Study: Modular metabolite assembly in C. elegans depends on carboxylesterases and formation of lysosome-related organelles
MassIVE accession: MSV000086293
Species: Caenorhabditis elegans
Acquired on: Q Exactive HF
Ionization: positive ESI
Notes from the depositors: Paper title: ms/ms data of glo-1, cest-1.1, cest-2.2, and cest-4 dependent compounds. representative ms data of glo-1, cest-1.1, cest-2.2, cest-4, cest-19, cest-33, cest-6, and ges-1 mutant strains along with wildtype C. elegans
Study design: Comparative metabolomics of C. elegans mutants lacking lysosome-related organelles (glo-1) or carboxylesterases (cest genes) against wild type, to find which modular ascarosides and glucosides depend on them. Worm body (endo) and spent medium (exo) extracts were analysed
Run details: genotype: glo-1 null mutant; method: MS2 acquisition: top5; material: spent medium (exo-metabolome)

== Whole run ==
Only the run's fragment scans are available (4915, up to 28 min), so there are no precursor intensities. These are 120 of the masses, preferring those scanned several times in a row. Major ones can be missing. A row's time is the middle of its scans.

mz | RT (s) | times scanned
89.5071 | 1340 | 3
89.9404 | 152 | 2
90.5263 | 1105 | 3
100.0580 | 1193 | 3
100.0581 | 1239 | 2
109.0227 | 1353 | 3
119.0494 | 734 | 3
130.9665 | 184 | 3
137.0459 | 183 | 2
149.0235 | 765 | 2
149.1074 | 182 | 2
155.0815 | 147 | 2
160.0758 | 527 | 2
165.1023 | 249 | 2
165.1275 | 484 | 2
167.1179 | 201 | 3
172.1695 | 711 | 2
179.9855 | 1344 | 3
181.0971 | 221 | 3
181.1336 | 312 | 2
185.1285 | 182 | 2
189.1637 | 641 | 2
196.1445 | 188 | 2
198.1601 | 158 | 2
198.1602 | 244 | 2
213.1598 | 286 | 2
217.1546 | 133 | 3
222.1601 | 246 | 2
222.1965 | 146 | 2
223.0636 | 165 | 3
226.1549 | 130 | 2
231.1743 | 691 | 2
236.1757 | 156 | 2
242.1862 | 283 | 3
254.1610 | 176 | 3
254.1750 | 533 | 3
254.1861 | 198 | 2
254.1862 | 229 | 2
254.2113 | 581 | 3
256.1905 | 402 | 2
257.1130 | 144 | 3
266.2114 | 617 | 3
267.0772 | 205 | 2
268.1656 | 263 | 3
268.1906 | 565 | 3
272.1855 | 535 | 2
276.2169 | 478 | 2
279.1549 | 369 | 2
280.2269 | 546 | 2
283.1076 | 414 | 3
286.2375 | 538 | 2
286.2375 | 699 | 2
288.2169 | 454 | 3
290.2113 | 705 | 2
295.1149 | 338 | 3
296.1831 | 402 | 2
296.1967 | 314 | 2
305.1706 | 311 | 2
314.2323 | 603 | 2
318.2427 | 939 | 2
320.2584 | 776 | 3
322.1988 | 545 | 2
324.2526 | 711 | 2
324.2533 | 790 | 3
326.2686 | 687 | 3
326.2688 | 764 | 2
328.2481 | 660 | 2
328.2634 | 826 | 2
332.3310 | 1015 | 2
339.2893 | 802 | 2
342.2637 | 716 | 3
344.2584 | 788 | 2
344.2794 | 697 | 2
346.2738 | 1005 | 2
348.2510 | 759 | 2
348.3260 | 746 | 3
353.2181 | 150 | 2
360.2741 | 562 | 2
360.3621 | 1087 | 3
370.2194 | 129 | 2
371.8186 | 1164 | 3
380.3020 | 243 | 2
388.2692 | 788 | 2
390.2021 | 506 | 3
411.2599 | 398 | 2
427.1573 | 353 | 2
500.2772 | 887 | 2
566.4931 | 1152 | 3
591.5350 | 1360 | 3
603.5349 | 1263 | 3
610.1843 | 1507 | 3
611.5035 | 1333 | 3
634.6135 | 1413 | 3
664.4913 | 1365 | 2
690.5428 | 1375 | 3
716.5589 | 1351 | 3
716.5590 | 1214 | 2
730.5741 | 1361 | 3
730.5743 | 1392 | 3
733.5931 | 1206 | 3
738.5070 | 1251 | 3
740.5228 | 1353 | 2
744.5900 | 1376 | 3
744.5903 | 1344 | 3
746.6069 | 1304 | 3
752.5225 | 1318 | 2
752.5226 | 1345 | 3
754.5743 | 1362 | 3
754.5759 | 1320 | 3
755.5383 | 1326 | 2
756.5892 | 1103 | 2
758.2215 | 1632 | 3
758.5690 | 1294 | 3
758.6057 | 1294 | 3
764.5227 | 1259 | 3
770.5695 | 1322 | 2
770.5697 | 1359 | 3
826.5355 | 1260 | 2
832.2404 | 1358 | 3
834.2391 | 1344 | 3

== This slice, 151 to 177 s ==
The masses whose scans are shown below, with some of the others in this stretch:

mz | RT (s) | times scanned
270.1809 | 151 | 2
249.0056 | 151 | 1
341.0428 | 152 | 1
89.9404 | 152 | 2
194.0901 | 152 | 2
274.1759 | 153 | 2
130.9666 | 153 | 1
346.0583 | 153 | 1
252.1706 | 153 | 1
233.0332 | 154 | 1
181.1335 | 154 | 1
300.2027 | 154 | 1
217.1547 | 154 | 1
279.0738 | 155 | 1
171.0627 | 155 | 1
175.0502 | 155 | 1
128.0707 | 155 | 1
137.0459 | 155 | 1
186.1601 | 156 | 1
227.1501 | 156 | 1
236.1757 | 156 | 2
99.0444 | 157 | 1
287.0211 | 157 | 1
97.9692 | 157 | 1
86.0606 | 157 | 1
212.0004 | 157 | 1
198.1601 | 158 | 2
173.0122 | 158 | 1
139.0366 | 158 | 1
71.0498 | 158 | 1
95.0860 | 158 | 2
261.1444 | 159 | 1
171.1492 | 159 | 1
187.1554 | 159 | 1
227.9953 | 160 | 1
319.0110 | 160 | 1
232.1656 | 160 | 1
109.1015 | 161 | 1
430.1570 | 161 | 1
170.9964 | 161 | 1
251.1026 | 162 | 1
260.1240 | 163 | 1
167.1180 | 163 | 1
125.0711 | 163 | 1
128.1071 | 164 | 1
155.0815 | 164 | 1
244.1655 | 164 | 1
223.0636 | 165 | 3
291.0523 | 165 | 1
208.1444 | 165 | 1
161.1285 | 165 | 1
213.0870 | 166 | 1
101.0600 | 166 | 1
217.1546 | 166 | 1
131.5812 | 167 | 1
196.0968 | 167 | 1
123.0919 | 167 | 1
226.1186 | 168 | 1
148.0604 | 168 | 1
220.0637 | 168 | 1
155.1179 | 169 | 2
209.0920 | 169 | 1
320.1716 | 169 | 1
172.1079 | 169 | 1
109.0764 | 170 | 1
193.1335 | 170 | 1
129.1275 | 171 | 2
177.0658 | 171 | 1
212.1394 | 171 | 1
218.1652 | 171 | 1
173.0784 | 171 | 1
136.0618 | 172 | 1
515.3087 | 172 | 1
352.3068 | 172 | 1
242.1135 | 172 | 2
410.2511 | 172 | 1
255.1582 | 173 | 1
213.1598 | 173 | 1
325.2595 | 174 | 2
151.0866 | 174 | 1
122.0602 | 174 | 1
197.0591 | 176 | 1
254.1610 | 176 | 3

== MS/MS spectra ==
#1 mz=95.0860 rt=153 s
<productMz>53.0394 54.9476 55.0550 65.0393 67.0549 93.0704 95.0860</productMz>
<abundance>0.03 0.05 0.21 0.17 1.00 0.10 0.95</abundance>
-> Mass differences fit C2H4 to 67.0549. Fragments with one fitting formula: 93.0704 C7H9+, 67.0549 C5H7+, 65.0393 C5H5+. Formula: undetermined. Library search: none.

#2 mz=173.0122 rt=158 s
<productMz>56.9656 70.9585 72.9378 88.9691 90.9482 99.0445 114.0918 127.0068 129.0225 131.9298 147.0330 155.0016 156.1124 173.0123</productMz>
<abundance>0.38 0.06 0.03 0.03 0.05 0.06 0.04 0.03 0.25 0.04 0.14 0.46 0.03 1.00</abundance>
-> Mass differences fit H2O to 155.0016, CO2 to 129.0225. Formula: undetermined. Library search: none.

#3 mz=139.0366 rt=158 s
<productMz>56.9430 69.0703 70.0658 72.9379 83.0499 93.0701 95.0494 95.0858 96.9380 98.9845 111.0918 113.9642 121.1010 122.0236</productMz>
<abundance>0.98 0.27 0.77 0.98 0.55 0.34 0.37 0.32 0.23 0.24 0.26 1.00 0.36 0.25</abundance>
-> Fragments with one fitting formula: 83.0499 C5H7O+. Formula: undetermined. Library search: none.

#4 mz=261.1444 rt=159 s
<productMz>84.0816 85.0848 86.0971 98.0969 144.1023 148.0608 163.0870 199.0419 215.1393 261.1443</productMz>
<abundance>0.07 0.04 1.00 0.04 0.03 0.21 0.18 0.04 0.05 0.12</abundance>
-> C11H20N2O5, [M+H]+: Leu-Glu or an isomer (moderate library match). CC(C)CC(N)C(=O)NC(CCC(=O)O)C(=O)O The spectrum does not separate it from Isoleucylglutamate (CCC(C)C(N)C(=O)NC(CCC(=O)O)C(=O)O). Compound class: Carboxylic acids and derivatives.
Fragment ions: m/z 261.1443 C11H21N2O5+ (precursor); m/z 215.1393 C10H19N2O3+; m/z 148.0608 C5H10NO4+; m/z 86.0971 C5H12N+; m/z 84.0816 C5H10N+

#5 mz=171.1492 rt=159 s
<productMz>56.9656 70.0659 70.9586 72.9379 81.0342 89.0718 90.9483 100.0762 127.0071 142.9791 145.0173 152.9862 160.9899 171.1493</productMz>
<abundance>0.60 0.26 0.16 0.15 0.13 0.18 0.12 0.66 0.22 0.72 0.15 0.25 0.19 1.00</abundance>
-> Tentative composition C9H19N2O+.

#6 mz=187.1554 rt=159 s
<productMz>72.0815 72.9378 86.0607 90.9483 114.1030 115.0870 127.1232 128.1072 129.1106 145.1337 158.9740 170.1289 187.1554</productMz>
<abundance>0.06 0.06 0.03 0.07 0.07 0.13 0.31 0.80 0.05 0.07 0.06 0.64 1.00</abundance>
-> Likely formula C8H18N4O ([M+H]+, ion C8H19N4O+). Likely class: Carboxylic acids and derivatives.
Chance of each structure for C8H18N4O [M+H]+: C3:0 Agmatine, CCC(=O)NCCCCNC(=N)N (0.38); CC(=O)CNCCCCNC(=N)N (0.12); CCC(=O)NC(=N)NCCCCN (in silico) (0.04); other (0.46)
Fragment ions: m/z 187.1554 C8H19N4O+ (precursor); m/z 170.1289 C8H16N3O+; m/z 145.1337 C7H17N2O+; m/z 128.1072 C7H14NO+; m/z 127.1232 C7H15N2+; m/z 115.0870 C5H11N2O+; m/z 114.1030 C5H12N3+; m/z 72.0815 C4H10N+

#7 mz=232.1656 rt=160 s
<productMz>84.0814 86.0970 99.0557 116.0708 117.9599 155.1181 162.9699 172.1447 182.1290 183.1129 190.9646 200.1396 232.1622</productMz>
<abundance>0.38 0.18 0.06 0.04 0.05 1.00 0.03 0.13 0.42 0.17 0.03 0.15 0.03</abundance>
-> Tentative composition C10H22N3O3+.
Fragment ions: m/z 200.1396 C9H18N3O2+; m/z 183.1129 C9H15N2O2+; m/z 182.1290 C9H16N3O+; m/z 172.1447 C8H18N3O+; m/z 155.1181 C8H15N2O+; m/z 116.0708 C5H10NO2+; m/z 99.0557 C4H7N2O+; m/z 86.0970 C5H12N+; m/z 84.0814 C5H10N+

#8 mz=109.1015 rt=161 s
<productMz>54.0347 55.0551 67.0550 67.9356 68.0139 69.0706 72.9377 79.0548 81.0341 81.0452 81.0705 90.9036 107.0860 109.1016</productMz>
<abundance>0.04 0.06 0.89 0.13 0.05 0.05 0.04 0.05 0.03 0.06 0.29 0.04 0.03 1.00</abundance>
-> Ion formula C8H13+; adduct and structure open.
Fragment ions: m/z 109.1016 C8H13+ (precursor); m/z 81.0705 C6H9+; m/z 79.0548 C6H7+; m/z 69.0706 C5H9+; m/z 67.0550 C5H7+; m/z 55.0551 C4H7+

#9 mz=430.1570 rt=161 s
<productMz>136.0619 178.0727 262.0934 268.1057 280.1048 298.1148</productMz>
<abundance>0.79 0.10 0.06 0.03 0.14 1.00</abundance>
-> Likely formula C16H23N5O9 ([M+H]+, ion C16H24N5O9+).
Chance of each structure for C16H23N5O9 [M+H]+: OCC1OC(Nc2ncnc3c2ncn3C2OC(CO)C(O)C2O)C(O)C(O)C1O (in silico) (0.10); N=C1N=CN=C2N(C3OC(CO)C(O)C3O)C=NC12C1OC(CO)C(O)C(O)C1O (0.07); O=C(CNc1ncnc2c1ncn2C1OC(CO)C(O)C1O)C(O)C(O)C(O)CO (in silico) (0.03); other (0.80)
Fragment ions: m/z 298.1148 C10H20NO9+; m/z 262.0934 C10H16NO7+

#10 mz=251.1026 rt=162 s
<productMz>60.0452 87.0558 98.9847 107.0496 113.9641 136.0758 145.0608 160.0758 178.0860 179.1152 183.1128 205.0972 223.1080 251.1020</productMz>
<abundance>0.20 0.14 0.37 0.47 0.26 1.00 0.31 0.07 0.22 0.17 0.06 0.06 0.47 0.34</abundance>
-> Likely formula C12H14N2O4 ([M+H]+, ion C12H15N2O4+).
Chance of each structure: Cyclo-(D-seryl-tyrosyl), O=C1NC(Cc2ccc(O)cc2)C(=O)NC1CO as [M+H]+ (0.27); Ser-Tyr, NC(CO)C(=O)NC(Cc1ccc(O)cc1)C(=O)O as [M+H-H2O]+ (0.05); other (0.68)
Fragment ions: m/z 251.1020 C12H15N2O4+ (precursor); m/z 223.1080 C11H15N2O3+; m/z 205.0972 C11H13N2O2+; m/z 178.0860 C10H12NO2+; m/z 160.0758 C10H10NO+; m/z 145.0608 C5H9N2O3+; m/z 136.0758 C8H10NO+; m/z 107.0496 C7H7O+; m/z 87.0558 C3H7N2O+; m/z 60.0452 C2H6NO+

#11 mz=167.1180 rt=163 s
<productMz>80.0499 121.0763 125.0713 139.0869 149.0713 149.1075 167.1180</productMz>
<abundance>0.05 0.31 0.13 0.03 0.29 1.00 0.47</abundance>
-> Likely formula C9H14N2O ([M+H]+, ion C9H15N2O+).
Fragment ions: m/z 167.1180 C9H15N2O+ (precursor); m/z 149.1075 C9H13N2+; m/z 125.0713 C6H9N2O+; m/z 121.0763 C7H9N2+; m/z 80.0499 C5H6N+

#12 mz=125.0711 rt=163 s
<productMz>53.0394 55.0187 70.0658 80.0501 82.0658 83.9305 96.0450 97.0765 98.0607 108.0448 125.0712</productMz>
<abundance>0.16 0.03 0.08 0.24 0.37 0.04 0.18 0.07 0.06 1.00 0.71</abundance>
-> Ion formula C6H9N2O+; adduct and structure open.
Fragment ions: m/z 125.0712 C6H9N2O+ (precursor); m/z 108.0448 C6H6NO+; m/z 98.0607 C5H8NO+; m/z 97.0765 C5H9N2+; m/z 96.0450 C5H6NO+; m/z 82.0658 C5H8N+; m/z 80.0501 C5H6N+; m/z 70.0658 C4H8N+; m/z 53.0394 C4H5+

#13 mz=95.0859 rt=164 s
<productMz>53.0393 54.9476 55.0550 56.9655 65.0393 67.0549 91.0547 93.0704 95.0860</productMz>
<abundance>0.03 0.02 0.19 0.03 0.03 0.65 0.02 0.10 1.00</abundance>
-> Ion formula C7H11+; adduct and structure open.
Fragment ions: m/z 95.0860 C7H11+ (precursor); m/z 67.0549 C5H7+; m/z 55.0550 C4H7+; m/z 53.0393 C4H5+

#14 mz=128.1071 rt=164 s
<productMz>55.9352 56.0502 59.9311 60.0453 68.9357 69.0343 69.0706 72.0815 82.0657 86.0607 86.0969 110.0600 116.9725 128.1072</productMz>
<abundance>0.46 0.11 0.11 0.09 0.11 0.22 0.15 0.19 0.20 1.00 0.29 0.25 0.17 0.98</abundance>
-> Ion formula C7H14NO+; adduct and structure open.
Fragment ions: m/z 128.1072 C7H14NO+ (precursor); m/z 86.0969 C5H12N+; m/z 86.0607 C4H8NO+; m/z 82.0657 C5H8N+; m/z 72.0815 C4H10N+; m/z 69.0706 C5H9+; m/z 69.0343 C4H5O+; m/z 60.0453 C2H6NO+; m/z 56.0502 C3H6N+

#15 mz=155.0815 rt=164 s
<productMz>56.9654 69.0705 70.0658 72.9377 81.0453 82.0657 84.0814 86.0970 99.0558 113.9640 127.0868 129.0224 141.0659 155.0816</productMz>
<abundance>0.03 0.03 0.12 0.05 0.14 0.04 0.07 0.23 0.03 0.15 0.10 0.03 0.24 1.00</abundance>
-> Likely formula C7H10N2O2 ([M+H]+, ion C7H11N2O2+).
Fragment ions: m/z 155.0816 C7H11N2O2+ (precursor); m/z 141.0659 C6H9N2O2+; m/z 127.0868 C6H11N2O+; m/z 99.0558 C4H7N2O+; m/z 84.0814 C5H10N+; m/z 82.0657 C5H8N+; m/z 81.0453 C4H5N2+; m/z 70.0658 C4H8N+; m/z 69.0705 C5H9+

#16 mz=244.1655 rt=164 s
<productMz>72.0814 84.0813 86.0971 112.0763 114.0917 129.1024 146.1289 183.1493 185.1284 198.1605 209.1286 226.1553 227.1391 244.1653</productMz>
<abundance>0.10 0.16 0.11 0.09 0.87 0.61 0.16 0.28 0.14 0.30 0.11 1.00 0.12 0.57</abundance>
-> Likely formula C11H21N3O3 ([M+H]+, ion C11H22N3O3+).
Fragment ions: m/z 244.1653 C11H22N3O3+ (precursor); m/z 227.1391 C11H19N2O3+; m/z 226.1553 C11H20N3O2+; m/z 209.1286 C11H17N2O2+; m/z 198.1605 C10H20N3O+; m/z 185.1284 C9H17N2O2+; m/z 183.1493 C10H19N2O+; m/z 146.1289 C6H16N3O+; m/z 129.1024 C6H13N2O+; m/z 114.0917 C6H12NO+; m/z 112.0763 C6H10NO+; m/z 86.0971 C5H12N+; m/z 84.0813 C5H10N+; m/z 72.0814 C4H10N+

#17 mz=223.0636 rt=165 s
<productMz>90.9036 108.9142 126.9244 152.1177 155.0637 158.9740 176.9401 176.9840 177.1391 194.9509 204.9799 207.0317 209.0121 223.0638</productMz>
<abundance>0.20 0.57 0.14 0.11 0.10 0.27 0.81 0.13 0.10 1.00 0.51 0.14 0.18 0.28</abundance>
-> Formula: undetermined. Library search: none.

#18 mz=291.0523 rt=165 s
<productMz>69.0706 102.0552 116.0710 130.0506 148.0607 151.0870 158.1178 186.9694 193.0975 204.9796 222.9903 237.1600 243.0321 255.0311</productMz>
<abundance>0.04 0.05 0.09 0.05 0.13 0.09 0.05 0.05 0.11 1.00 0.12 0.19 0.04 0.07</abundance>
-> Mass differences fit C5H8 to 222.9903. Formula candidates: C5H16N4O6PS+ 0.56. Top candidate: [M+H]+ of C5H15N4O6PS. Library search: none.

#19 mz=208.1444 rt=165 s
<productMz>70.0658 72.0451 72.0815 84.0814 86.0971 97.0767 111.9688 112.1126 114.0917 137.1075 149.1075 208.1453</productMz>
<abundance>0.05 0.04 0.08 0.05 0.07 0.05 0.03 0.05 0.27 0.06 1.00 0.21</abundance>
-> Appears at about the same time as scan 16, and the two masses fit one molecule, C11H21N3O3, as [M+H]+ there and [M+H-2H2O]+ here. So this ion is probably C11H18N3O+.
Fragment ions: m/z 208.1453 C11H18N3O+ (precursor); m/z 149.1075 C9H13N2+; m/z 137.1075 C8H13N2+; m/z 114.0917 C6H12NO+; m/z 112.1126 C7H14N+; m/z 97.0767 C5H9N2+; m/z 86.0971 C5H12N+; m/z 84.0814 C5H10N+; m/z 72.0815 C4H10N+; m/z 72.0451 C3H6NO+; m/z 70.0658 C4H8N+

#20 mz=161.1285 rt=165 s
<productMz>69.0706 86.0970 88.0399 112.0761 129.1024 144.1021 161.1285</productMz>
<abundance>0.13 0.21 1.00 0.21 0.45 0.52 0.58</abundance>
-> Ion formula C7H17N2O2+; adduct and structure open. Likely class: Carboxylic acids and derivatives.
Fragment ions: m/z 161.1285 C7H17N2O2+ (precursor); m/z 144.1021 C7H14NO2+; m/z 129.1024 C6H13N2O+; m/z 112.0761 C6H10NO+; m/z 88.0399 C3H6NO2+; m/z 86.0970 C5H12N+; m/z 69.0706 C5H9+

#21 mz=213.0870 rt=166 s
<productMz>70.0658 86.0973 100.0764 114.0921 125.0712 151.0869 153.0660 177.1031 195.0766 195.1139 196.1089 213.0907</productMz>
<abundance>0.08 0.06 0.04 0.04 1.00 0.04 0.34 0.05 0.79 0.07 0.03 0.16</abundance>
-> Tentatively O=C(O)CC1NC(=O)C2CCCN2C1=O or a related isomer (C9H12N2O4, [M+H]+).
Chance of each structure for C9H12N2O4 [M+H]+: O=C(O)CC1NC(=O)C2CCCN2C1=O (0.34); other (0.66)
Fragment ions: m/z 195.0766 C9H11N2O3+; m/z 153.0660 C7H9N2O2+; m/z 151.0869 C8H11N2O+; m/z 125.0712 C6H9N2O+; m/z 100.0764 C5H10NO+; m/z 70.0658 C4H8N+

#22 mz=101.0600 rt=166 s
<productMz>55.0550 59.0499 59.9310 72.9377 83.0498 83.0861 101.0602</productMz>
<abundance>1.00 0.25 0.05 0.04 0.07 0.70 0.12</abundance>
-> Likely formula C5H8O2 ([M+H]+, ion C5H9O2+).
Chance of each structure for C5H8O2 [M+H]+: Methyl methacrylate, C=C(C)C(=O)OC (0.19); Tiglic acid, CC=C(C)C(=O)O (0.05); other (0.76)
Fragment ions: m/z 101.0602 C5H9O2+ (precursor); m/z 83.0498 C5H7O+; m/z 59.0499 C3H7O+; m/z 55.0550 C4H7+

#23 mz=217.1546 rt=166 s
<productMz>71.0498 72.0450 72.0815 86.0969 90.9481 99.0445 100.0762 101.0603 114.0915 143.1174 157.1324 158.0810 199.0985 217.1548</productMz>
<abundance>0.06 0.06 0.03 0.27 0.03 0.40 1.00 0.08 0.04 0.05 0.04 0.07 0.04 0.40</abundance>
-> Likely formula C10H20N2O3 ([M+H]+, ion C10H21N2O3+).
Fragment ions: m/z 217.1548 C10H21N2O3+ (precursor); m/z 158.0810 C7H12NO3+; m/z 114.0915 C6H12NO+; m/z 101.0603 C5H9O2+; m/z 100.0762 C5H10NO+; m/z 99.0445 C5H7O2+; m/z 86.0969 C5H12N+; m/z 72.0450 C3H6NO+; m/z 71.0498 C4H7O+

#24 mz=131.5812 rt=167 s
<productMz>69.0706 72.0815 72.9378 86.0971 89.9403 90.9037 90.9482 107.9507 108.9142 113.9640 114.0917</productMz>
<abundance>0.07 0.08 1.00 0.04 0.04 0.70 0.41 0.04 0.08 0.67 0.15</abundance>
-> Likely inorganic or metal-containing ion.

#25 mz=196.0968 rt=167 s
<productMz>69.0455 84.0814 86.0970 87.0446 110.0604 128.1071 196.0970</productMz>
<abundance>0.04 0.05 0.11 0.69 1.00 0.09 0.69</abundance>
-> Ion formula C10H14NO3+; adduct and structure open.
Fragment ions: m/z 196.0970 C10H14NO3+ (precursor); m/z 110.0604 C6H8NO+; m/z 87.0446 C4H7O2+; m/z 84.0814 C5H10N+

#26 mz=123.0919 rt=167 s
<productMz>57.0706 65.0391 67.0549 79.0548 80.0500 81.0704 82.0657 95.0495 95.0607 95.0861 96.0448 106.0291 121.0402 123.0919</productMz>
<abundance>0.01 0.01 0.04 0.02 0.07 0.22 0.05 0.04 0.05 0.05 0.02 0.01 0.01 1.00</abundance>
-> Ion formula C7H11N2+; adduct and structure open.
Fragment ions: m/z 123.0919 C7H11N2+ (precursor); m/z 95.0607 C5H7N2+; m/z 82.0657 C5H8N+; m/z 81.0704 C6H9+; m/z 80.0500 C5H6N+; m/z 79.0548 C6H7+; m/z 67.0549 C5H7+; m/z 65.0391 C5H5+; m/z 57.0706 C4H9+

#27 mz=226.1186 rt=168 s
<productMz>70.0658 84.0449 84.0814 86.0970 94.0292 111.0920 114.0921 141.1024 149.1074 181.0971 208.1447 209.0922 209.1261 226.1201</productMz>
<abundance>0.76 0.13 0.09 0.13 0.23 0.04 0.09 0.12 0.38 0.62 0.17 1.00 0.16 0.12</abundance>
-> Ion formula C10H16N3O3+; adduct and structure open. Likely class: Carboxylic acids and derivatives.
Chance of each structure for C10H15N3O3 [M+H]+: NC(=O)CCC1NC(=O)C2CCCN2C1=O (in silico) (0.10); 5-oxo-N-(pyrrolidine-2-carbonyl)pyrrolidine-2-carboxamide, O=C1CCC(C(=O)NC(=O)C2CCCN2)N1 (0.05); other (0.85)
Fragment ions: m/z 226.1201 C10H16N3O3+ (precursor); m/z 209.0922 C10H13N2O3+; m/z 181.0971 C9H13N2O2+; m/z 149.1074 C9H13N2+; m/z 141.1024 C7H13N2O+; m/z 114.0921 C6H12NO+; m/z 111.0920 C6H11N2+; m/z 94.0292 C5H4NO+; m/z 86.0970 C5H12N+; m/z 84.0814 C5H10N+; m/z 84.0449 C4H6NO+; m/z 70.0658 C4H8N+

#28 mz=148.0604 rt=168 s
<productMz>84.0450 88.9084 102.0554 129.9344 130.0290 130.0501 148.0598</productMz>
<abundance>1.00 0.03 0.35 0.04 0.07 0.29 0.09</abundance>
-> Neutral formula C5H9NO4 ([M+H]+); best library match glutamic acid, SMILES NC(CCC(=O)O)C(=O)O. Class: Organic acids and derivatives > Carboxylic acids and derivatives.
Fragment ions: m/z 148.0598 C5H10NO4+ (precursor); m/z 130.0501 C5H8NO3+; m/z 102.0554 C4H8NO2+; m/z 84.0450 C4H6NO+

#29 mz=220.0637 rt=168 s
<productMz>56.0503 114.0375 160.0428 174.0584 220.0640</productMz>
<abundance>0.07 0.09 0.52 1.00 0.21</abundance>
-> Likely formula C8H13NO4S ([M+H]+, ion C8H14NO4S+).
Chance of each structure for C8H13NO4S [M+H]+: COC(=O)C(C)N1CSCC1C(=O)O (in silico) (0.16); other (0.84)
Fragment ions: m/z 220.0640 C8H14NO4S+ (precursor); m/z 174.0584 C7H12NO2S+; m/z 160.0428 C6H10NO2S+; m/z 114.0375 C5H8NS+; m/z 56.0503 C3H6N+

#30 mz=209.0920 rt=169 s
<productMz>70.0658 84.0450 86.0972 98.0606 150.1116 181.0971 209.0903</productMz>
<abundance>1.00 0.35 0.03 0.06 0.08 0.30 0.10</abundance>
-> Ion formula C10H13N2O3+; adduct and structure open. Likely class: Carboxylic acids and derivatives.
Chance of each structure: 1,7-diazatricyclo[7.3.0.03,7]dodecane-2,6,8-trione, O=C1C2CCC(=O)N2C(=O)C2CCCN12 as [M+H]+ (0.21); Cyclo(Pro-Glu), O=C(O)CCC1NC(=O)C2CCCN2C1=O as [M+H-H2O]+ (0.10); PyroGlu-Pro, O=C1CCC(C(=O)N2CCCC2C(=O)O)N1 as [M+H-H2O]+ (0.06); other (0.63)
Fragment ions: m/z 181.0971 C9H13N2O2+; m/z 98.0606 C5H8NO+; m/z 84.0450 C4H6NO+; m/z 70.0658 C4H8N+

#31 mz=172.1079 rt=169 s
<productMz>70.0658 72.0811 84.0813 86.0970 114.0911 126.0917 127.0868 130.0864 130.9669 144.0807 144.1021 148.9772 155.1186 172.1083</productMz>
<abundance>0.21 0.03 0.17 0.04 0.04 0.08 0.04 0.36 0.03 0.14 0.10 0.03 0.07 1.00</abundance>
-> Ion formula C7H14N3O2+; adduct and structure open.
Fragment ions: m/z 172.1083 C7H14N3O2+ (precursor); m/z 130.0864 C6H12NO2+; m/z 127.0868 C6H11N2O+; m/z 114.0911 C6H12NO+; m/z 86.0970 C5H12N+; m/z 84.0813 C5H10N+; m/z 72.0811 C4H10N+; m/z 70.0658 C4H8N+

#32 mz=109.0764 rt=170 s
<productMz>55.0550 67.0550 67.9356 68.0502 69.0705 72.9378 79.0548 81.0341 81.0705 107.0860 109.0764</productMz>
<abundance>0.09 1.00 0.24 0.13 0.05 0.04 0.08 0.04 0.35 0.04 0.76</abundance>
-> Likely formula C6H8N2 ([M+H]+, ion C6H9N2+). Likely class: Diazines.
Chance of each structure for C6H8N2 [M+H]+: 2,5-dimethylpyrazine, Cc1cnc(C)cn1 (0.21); 2,6-dimethylpyrazine, Cc1cncc(C)n1 (0.15); 2,3-dimethylpyrazine, Cc1nccnc1C (0.07); other (0.57)
Fragment ions: m/z 109.0764 C6H9N2+ (precursor); m/z 69.0705 C5H9+; m/z 68.0502 C4H6N+; m/z 67.0550 C5H7+; m/z 55.0550 C4H7+

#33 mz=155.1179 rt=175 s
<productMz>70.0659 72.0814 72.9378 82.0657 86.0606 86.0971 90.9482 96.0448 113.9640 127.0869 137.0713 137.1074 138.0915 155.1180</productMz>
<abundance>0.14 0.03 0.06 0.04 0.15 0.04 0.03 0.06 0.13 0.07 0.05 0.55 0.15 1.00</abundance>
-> Ion formula C8H15N2O+; adduct and structure open.
Fragment ions: m/z 155.1180 C8H15N2O+ (precursor); m/z 138.0915 C8H12NO+; m/z 137.1074 C8H13N2+; m/z 127.0869 C6H11N2O+; m/z 96.0448 C5H6NO+; m/z 86.0971 C5H12N+; m/z 86.0606 C4H8NO+; m/z 82.0657 C5H8N+; m/z 72.0814 C4H10N+; m/z 70.0659 C4H8N+

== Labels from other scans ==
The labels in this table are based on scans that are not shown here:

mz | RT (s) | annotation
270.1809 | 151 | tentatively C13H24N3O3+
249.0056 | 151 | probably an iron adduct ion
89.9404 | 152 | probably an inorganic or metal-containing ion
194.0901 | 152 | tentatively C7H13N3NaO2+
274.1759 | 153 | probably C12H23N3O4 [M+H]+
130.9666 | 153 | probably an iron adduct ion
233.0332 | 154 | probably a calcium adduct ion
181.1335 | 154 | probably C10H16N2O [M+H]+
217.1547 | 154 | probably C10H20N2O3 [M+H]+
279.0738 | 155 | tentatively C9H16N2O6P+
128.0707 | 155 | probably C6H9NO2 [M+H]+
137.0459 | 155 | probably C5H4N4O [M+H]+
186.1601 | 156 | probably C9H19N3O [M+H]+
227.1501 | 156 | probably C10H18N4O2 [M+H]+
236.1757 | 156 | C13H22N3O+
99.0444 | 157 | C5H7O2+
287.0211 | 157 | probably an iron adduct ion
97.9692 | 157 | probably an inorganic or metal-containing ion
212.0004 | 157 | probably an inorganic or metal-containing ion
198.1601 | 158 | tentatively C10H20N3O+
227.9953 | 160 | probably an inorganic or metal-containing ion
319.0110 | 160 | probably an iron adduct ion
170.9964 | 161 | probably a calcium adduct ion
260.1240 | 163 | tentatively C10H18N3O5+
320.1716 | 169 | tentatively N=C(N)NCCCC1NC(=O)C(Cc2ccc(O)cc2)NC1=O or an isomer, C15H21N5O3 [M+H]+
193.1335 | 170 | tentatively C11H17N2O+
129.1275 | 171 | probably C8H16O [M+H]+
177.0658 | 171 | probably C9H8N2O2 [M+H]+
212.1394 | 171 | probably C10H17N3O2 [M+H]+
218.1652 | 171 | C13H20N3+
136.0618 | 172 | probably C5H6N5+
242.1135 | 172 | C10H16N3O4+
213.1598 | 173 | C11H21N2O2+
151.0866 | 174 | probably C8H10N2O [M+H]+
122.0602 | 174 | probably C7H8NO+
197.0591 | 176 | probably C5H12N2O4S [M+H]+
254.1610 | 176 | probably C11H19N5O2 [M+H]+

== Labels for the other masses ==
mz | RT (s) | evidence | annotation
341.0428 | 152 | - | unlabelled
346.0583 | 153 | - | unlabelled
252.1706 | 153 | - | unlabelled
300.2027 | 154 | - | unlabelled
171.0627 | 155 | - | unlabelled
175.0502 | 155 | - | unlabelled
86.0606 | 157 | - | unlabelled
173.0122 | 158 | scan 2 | unlabelled
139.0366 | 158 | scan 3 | unlabelled
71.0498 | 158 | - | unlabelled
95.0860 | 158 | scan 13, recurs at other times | C7H11+ (perhaps background, or a peak's tail)
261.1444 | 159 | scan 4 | tentatively Leu-Glu or an isomer, C11H20N2O5 [M+H]+
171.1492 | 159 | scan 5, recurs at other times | tentatively C9H19N2O+ (perhaps background, or a peak's tail)
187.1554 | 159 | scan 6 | probably C8H18N4O [M+H]+
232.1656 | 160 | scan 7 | tentatively C10H22N3O3+
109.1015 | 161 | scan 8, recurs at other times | C8H13+ (perhaps background, or a peak's tail)
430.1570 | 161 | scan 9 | probably C16H23N5O9 [M+H]+
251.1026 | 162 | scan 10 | probably C12H14N2O4 [M+H]+
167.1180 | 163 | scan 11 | probably C9H14N2O [M+H]+
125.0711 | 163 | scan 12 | C6H9N2O+
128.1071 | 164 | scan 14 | C7H14NO+
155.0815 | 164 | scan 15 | probably C7H10N2O2 [M+H]+
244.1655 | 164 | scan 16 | probably C11H21N3O3 [M+H]+
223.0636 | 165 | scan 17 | unlabelled
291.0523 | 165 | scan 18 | unlabelled
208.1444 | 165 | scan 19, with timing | probably [M+H-2H2O]+ of the molecule that gives 244.1655 (C11H21N3O3)
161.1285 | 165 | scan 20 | C7H17N2O2+
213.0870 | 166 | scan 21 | tentatively O=C(O)CC1NC(=O)C2CCCN2C1=O or an isomer, C9H12N2O4 [M+H]+
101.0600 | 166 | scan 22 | probably C5H8O2 [M+H]+
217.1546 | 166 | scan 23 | probably C10H20N2O3 [M+H]+
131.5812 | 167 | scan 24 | probably an inorganic or metal-containing ion
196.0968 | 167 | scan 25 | C10H14NO3+
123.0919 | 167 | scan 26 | C7H11N2+
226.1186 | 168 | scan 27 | C10H16N3O3+
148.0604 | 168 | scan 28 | putatively glutamic acid, C5H9NO4 [M+H]+
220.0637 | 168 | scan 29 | probably C8H13NO4S [M+H]+
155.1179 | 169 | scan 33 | C8H15N2O+
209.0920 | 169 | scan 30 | C10H13N2O3+
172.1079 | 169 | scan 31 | C7H14N3O2+
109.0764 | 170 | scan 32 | probably C6H8N2 [M+H]+
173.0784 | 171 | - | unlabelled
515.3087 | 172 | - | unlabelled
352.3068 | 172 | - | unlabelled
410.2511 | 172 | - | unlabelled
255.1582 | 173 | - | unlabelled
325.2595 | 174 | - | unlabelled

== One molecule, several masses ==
- At 164 s, 2 masses probably come from one molecule, C11H21N3O3: 244.1655 [M+H]+ and 208.1444 [M+H-2H2O]+.